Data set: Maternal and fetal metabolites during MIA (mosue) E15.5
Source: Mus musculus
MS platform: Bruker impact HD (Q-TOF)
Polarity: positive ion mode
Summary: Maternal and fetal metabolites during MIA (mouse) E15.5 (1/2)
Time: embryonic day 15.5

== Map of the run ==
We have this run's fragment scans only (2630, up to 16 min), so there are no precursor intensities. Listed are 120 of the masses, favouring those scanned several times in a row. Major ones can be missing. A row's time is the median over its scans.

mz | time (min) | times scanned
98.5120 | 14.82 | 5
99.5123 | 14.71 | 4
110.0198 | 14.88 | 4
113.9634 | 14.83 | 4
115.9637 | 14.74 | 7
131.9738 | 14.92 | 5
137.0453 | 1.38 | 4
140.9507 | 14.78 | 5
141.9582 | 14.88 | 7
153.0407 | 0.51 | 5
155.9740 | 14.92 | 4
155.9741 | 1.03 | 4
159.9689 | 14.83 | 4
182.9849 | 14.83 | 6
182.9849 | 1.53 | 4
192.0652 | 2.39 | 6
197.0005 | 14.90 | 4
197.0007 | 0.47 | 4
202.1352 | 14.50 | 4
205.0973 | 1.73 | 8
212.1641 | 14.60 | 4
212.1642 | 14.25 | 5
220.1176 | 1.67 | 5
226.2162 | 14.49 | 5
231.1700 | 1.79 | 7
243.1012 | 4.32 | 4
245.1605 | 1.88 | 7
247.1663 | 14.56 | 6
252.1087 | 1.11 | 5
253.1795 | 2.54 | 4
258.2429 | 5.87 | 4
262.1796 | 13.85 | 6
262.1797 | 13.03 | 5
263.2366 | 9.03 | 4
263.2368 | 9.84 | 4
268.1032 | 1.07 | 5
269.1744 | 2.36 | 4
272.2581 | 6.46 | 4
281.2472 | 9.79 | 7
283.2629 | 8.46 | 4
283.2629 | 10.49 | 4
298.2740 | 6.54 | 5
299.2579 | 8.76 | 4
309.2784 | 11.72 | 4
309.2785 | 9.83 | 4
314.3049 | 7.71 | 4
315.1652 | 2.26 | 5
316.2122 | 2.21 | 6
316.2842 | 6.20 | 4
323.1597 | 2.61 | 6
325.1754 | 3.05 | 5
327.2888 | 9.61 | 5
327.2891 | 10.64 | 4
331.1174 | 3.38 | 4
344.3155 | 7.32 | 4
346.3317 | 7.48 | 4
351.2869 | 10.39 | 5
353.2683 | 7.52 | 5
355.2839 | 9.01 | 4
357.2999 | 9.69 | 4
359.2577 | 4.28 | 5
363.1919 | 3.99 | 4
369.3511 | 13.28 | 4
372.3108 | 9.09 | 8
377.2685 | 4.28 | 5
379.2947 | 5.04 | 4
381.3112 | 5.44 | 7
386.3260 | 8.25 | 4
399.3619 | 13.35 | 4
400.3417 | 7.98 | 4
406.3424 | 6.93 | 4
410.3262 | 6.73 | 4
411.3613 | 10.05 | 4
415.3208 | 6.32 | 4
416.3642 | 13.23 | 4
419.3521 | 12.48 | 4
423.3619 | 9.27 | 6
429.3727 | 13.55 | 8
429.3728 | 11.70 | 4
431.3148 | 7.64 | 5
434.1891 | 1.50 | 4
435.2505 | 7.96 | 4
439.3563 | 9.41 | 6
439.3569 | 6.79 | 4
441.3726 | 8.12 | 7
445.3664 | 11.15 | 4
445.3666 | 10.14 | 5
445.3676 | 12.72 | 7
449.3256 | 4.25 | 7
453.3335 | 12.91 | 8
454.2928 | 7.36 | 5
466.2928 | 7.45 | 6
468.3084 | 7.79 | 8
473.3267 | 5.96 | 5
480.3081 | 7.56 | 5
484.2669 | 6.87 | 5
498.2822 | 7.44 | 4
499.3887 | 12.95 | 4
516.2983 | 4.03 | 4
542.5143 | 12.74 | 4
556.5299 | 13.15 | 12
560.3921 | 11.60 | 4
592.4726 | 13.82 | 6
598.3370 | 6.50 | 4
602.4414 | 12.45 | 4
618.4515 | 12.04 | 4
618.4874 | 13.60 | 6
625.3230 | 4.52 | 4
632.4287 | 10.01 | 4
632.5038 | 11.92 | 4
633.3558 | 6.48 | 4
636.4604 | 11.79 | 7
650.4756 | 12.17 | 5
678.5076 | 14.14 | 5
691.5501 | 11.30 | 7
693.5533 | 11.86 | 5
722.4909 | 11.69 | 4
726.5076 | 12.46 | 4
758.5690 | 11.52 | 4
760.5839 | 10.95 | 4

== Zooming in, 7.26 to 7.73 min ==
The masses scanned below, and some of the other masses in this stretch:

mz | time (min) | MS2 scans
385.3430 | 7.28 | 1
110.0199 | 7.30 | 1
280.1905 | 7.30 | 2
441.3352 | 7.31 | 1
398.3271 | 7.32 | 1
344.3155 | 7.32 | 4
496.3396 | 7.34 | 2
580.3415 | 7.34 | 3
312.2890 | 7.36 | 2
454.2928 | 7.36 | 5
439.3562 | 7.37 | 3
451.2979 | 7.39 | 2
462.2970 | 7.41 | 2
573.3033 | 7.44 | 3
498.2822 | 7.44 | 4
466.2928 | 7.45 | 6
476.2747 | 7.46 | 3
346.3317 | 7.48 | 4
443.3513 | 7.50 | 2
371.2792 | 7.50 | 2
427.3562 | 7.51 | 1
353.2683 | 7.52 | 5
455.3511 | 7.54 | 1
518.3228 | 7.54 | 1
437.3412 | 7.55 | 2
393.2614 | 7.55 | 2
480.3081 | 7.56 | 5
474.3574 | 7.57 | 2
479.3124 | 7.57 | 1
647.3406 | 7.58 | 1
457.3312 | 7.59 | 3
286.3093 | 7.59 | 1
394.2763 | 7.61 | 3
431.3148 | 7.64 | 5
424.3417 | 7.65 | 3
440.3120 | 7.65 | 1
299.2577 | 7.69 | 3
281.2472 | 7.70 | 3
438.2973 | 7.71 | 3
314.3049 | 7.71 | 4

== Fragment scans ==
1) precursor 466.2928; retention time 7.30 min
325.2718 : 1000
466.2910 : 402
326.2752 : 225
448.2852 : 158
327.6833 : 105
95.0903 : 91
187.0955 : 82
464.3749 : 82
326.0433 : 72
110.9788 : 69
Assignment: Level 3: LPE 17:1 | C22H44NO7P | [M+H]+.

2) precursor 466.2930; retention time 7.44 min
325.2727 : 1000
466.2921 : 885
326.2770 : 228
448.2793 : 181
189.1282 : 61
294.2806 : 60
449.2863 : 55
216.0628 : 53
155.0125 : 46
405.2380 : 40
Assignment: Fragments: 405.2380 C20H38O6P+, 325.2727 C20H37O3+, 216.0628 C5H15NO6P+. Fragments are those of a lysophosphatidylethanolamine. Mass fits LPE 17:1, C22H44NO7P, as [M+H]+.

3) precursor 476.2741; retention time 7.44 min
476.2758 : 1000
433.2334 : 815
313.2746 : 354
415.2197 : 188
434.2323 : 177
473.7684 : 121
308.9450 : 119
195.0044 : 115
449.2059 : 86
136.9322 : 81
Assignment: A weak lead: LPE 16:0, C21H44NO7P, [M+Na]+. Estimated probability 0.56.

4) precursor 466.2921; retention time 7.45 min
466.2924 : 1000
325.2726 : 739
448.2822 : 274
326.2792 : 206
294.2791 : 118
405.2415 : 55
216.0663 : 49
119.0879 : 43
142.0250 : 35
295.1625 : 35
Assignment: Peaks explained: 448.2822 C22H43NO6P+, 325.2726 C20H37O3+. [M+H]+ of LPE 17:1, C22H44NO7P (rule-based lipid annotation). Double-bond position and branching are not determined.

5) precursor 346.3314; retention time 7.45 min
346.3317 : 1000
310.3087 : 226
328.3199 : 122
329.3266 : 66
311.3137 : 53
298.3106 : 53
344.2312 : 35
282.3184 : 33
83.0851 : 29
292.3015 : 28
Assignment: Assigned ions: 328.3199 C20H42NO2+, 310.3087 C20H40NO+, 298.3106 C19H40NO+, 83.0851 C6H11+. Ion formula C20H44NO3+; adduct and structure open. Estimated probability 0.96.

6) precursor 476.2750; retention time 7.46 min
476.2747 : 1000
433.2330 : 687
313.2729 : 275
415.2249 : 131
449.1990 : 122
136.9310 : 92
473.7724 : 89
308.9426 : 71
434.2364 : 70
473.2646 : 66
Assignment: Assigned ions: 433.2330 C19H39NaO7P+, 313.2729 C19H37O3+. A weak lead: LPE 16:0, C21H44NO7P, [M+Na]+. Estimated probability 0.55.

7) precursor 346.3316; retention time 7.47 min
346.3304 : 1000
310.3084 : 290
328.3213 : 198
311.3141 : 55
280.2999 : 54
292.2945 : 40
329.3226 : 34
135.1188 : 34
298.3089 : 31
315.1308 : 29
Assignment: Neutral losses: H2O to 328.3213. Ion formula C20H44NO3+; adduct and structure open.

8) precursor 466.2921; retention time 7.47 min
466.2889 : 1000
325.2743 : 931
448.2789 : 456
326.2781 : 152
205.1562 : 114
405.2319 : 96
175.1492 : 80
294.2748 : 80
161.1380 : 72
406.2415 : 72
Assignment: Fragments are those of a lysophosphatidylethanolamine. Mass fits LPE 17:1, C22H44NO7P, as [M+H]+. Double-bond position and branching are not determined.

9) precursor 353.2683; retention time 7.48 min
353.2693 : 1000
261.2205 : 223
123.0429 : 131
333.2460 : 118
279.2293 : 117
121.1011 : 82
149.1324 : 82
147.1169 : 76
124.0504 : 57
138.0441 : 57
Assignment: Best ion formula, uncertain: C21H37O4+.

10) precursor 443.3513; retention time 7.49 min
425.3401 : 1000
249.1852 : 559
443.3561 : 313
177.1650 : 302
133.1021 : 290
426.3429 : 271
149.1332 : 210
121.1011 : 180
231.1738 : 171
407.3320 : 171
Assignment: Ion formula C29H47O3+; adduct and structure open. Estimated probability 1.00.

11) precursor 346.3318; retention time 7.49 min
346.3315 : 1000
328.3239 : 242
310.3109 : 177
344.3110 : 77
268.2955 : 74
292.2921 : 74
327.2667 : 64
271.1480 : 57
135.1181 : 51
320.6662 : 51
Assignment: Neutral losses: 2 H2O to 310.3109. Best ion formula, uncertain: C20H44NO3+.

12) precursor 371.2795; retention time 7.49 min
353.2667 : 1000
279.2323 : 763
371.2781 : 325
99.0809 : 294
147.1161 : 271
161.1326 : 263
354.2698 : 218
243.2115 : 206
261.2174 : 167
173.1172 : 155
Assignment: Assigned product ions: 353.2667 C21H37O4+, 279.2323 C18H31O2+. Ion formula C21H39O5+; adduct and structure open. Estimated probability 0.91.

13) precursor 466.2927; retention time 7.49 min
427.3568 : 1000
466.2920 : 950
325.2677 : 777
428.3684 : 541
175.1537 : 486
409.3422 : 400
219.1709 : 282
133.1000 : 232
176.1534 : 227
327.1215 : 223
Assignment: Best ion formula, uncertain: C22H45NO7P+. Much of the strong signal is not assigned to this ion.

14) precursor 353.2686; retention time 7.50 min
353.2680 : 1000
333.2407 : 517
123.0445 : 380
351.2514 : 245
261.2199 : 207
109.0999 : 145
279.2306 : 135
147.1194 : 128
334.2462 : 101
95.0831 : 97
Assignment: Peaks explained: 279.2306 C18H31O2+, 261.2199 C18H29O+, 123.0445 C7H7O2+. Ion formula C21H37O4+; adduct and structure open.

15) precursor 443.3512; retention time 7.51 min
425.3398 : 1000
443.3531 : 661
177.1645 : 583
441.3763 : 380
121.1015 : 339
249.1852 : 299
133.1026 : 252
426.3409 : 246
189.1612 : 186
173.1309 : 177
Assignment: Neutral losses: H2O to 425.3398. By mass alone: 121.1015 C9H13+. No confident formula. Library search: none.

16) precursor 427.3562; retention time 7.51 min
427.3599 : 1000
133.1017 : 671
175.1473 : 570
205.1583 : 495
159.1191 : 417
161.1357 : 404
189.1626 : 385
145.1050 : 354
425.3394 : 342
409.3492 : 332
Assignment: No confident formula. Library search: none.

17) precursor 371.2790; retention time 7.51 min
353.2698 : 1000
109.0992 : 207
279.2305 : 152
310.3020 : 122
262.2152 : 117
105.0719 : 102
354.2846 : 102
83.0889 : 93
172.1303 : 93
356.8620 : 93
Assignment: Ion formula C21H39O5+; adduct and structure open.

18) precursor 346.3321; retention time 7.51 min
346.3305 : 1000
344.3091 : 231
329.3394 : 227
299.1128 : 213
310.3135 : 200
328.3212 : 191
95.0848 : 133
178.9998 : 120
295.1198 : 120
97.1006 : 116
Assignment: Neutral losses: H2O to 328.3212. Ion formula C20H44NO3+; adduct and structure open. This scan alone may not settle the call.

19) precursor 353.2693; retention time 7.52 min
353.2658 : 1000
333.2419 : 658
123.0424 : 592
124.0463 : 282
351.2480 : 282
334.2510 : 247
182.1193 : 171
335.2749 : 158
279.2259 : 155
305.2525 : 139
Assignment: No confident formula. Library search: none.

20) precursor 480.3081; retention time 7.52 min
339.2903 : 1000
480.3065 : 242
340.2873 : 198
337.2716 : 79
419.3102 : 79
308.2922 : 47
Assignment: Level 3: LPE 18:1 | C23H46NO7P | [M+H]+.

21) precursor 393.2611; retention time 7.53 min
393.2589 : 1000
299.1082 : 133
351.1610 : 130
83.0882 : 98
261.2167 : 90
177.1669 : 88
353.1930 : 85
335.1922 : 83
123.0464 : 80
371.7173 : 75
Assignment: Ion formula C21H38NaO5+; adduct and structure open. This ion alone may not settle the call.

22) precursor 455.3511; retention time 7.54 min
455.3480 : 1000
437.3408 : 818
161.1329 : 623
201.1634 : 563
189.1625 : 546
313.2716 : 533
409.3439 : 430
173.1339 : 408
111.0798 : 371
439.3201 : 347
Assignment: Neutral losses: H2O to 437.3408. By mass alone: 111.0798 C7H11O+. No confident formula. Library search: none.

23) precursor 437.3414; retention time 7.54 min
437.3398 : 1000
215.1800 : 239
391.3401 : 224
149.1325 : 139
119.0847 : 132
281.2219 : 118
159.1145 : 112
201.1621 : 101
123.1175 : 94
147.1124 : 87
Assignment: Assigned product ions: 215.1800 C16H23+, 149.1325 C11H17+, 123.1175 C9H15+, 119.0847 C9H11+. Ion formula C30H45O2+; adduct and structure open.

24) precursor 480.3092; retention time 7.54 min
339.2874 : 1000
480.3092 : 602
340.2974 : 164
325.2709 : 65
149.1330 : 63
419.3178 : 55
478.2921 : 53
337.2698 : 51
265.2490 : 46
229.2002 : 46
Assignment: LPE 18:1, C23H46NO7P, [M+H]+; lysophosphatidylethanolamine by its class-specific fragments.

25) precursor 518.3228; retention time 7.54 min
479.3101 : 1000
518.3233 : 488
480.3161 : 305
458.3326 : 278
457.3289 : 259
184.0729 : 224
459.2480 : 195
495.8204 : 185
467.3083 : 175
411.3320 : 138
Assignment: Neutral losses: C3H9N to 459.2480. No confident formula. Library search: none.

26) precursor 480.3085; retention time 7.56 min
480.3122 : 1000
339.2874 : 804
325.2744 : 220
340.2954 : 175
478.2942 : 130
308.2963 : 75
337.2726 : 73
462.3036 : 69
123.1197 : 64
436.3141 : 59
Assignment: Lipid: LPE 18:1 (C23H46NO7P, [M+H]+). The chain is known only by its carbons and double bonds.

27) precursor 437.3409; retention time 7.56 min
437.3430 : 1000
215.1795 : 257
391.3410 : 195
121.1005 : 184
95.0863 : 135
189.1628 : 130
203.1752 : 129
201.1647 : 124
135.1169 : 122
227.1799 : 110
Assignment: Ion formula C30H45O2+; adduct and structure open.

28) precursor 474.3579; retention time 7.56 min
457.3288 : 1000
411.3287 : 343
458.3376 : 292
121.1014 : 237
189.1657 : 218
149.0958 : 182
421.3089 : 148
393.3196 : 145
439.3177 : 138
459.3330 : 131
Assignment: Assigned ions: 457.3288 C29H45O4+, 149.0958 C10H13O+, 121.1014 C9H13+. Ion formula C29H48NO4+; adduct and structure open. Estimated probability 0.95.

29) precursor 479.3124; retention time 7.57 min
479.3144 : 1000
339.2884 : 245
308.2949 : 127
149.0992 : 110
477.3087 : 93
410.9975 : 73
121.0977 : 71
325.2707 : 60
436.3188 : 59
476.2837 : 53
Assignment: Best ion formula, uncertain: C29H44NaO4+. This ion alone may not settle the call.

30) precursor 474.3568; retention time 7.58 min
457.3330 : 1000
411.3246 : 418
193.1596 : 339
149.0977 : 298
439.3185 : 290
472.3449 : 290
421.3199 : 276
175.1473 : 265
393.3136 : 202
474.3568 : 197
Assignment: Neutral losses: H2O + NH3 to 439.3185. Fragments: 439.3185 C29H43O3+, 411.3246 C28H43O2+, 175.1473 C13H19+. Best ion formula, uncertain: C29H48NO4+.

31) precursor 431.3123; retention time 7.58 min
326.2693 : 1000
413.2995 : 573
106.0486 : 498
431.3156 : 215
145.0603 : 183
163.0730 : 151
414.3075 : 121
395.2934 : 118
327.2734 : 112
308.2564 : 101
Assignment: Assigned product ions: 413.2995 C22H41N2O5+, 326.2693 C19H36NO3+. C22H43N2O6+; most likely C22H42N2O6 as [M+H]+. No structure assigned. Estimated probability 0.95. Class: Carboxylic acids and derivatives.
Chance of each structure for C22H42N2O6 [M+H]+: 0.46 N-3-hydroxy-13-methyl-hexadecanoyl glycyl-serine, CC(C)CCCCCCCCCCCC(O)CC(=O)NCC(=O)NC(CO)C(=O)O; 0.04 CCCCCCCCCCCCCCC(O)CC(=O)NCC(=O)NC(CO)C(=O)O (in silico); 0.50 none of these

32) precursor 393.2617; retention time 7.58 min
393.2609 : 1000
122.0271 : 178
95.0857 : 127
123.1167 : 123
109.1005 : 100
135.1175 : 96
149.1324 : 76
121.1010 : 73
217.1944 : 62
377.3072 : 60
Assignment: Best ion formula, uncertain: C21H38NaO5+. This ion alone may not settle the call. Estimated probability 0.66.

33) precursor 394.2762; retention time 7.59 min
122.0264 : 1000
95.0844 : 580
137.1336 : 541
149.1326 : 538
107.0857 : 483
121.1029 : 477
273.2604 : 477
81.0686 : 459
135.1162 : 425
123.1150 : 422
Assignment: By mass alone: 149.1326 C11H17+, 135.1162 C10H15+, 107.0857 C8H11+. No confident formula. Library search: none.

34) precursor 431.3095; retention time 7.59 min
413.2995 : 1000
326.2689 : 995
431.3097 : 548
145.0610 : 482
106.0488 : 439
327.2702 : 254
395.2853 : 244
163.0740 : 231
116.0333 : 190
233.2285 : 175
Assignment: Neutral losses: H2O to 413.2995. By mass alone: 145.0610 C5H9N2O3+. No confident formula. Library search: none.

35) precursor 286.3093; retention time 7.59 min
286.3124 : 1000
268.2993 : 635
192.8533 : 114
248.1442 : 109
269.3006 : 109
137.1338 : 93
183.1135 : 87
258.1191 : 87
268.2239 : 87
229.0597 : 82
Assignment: Neutral losses: H2O to 268.2993. Formula candidates: C18H40NO+ 0.11. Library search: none.

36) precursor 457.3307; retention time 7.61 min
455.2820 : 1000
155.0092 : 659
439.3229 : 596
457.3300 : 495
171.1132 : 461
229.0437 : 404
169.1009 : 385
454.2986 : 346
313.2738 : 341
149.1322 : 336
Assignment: Peaks explained: 313.2738 C19H37O3+, 169.1009 C13H13+, 149.1322 C11H17+. Best ion formula, uncertain: C29H45O4+. Much of the strong signal is not assigned to this ion.

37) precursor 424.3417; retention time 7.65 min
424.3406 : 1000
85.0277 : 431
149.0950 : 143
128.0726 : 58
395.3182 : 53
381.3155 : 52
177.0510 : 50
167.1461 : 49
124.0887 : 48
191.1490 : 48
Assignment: Assigned product ions: 149.0950 C10H13O+, 85.0277 C4H5O2+. Ion formula C25H46NO4+; adduct and structure open. Estimated probability 0.91. Class: Fatty Acyls.

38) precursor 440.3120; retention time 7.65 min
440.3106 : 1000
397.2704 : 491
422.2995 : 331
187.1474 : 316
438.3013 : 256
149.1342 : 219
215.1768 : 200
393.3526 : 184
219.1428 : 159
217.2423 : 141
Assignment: Formula candidates: C23H42N3O5+ 0.30. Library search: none.

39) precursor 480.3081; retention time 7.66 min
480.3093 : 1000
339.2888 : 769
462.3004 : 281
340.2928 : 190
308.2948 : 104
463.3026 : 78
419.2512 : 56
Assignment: LPE 18:1, C23H46NO7P, [M+H]+; lysophosphatidylethanolamine by its class-specific fragments. The chain is known only by its carbons and double bonds.

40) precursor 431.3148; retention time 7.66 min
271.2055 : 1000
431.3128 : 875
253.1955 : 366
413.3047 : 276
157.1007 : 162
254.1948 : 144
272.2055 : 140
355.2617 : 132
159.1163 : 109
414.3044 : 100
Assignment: Fragments: 413.3047 C27H41O3+, 355.2617 C24H35O2+, 271.2055 C19H27O+, 253.1955 C19H25+, 159.1163 C12H15+, 157.1007 C12H13+. C27H43O4+; most likely C27H42O4 as [M+H]+. No structure assigned. Estimated probability 0.96. Class: Steroids and steroid derivatives.

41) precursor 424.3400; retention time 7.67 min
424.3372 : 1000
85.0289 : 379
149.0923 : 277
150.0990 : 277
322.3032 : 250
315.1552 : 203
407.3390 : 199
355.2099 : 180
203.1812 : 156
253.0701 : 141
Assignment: By mass alone: 149.0923 C5H13N2O3+, 85.0289 C4H5O2+. No confident formula. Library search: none.

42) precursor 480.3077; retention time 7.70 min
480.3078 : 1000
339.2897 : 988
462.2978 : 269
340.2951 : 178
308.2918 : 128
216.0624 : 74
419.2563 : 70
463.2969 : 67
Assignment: Fragment formulas: 462.2978 C23H45NO6P+, 339.2897 C21H39O3+. LPE 18:1, C23H46NO7P, [M+H]+; lysophosphatidylethanolamine by its class-specific fragments. Double-bond position and branching are not determined.

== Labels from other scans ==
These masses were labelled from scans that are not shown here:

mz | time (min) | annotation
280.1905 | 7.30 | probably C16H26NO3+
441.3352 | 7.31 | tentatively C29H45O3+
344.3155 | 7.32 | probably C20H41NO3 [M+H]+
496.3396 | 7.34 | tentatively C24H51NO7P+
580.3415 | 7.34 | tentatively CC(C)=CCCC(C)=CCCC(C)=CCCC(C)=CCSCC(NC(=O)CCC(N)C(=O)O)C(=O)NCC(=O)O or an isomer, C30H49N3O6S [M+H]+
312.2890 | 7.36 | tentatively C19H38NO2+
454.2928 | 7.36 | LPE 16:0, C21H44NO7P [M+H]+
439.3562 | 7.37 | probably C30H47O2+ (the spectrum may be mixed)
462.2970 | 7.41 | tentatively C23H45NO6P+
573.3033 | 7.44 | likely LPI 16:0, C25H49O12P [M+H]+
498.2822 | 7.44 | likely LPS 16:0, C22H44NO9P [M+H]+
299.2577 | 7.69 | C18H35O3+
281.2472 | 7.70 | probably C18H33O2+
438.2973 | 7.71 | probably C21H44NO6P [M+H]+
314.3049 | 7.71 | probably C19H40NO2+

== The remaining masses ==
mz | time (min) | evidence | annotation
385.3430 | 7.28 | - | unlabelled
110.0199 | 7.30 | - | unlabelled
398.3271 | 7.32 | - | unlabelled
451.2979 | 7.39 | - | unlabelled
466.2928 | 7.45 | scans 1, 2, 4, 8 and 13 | LPE 17:1, C22H44NO7P [M+H]+
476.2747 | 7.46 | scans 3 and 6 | tentatively LPE 16:0, C21H44NO7P [M+Na]+
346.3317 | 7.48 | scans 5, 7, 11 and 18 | C20H44NO3+
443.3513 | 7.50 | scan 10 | C29H47O3+
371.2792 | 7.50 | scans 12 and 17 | C21H39O5+
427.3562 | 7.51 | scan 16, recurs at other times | unlabelled (perhaps background, or a peak's tail)
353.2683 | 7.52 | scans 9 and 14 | tentatively C21H37O4+
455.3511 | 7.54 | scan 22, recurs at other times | unlabelled (perhaps background, or a peak's tail)
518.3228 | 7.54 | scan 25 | unlabelled
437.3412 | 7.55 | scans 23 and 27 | probably C30H45O2+
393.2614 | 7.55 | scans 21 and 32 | probably C21H38NaO5+
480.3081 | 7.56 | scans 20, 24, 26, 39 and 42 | LPE 18:1, C23H46NO7P [M+H]+
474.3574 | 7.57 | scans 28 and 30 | C29H48NO4+
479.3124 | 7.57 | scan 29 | tentatively C29H44NaO4+
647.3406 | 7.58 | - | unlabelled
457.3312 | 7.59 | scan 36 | tentatively C29H45O4+ (the spectrum may be mixed)
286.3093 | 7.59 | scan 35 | unlabelled
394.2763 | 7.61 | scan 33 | unlabelled
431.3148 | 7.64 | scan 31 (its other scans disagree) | probably C22H42N2O6 [M+H]+
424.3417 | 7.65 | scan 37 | C25H46NO4+
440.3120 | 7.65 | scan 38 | unlabelled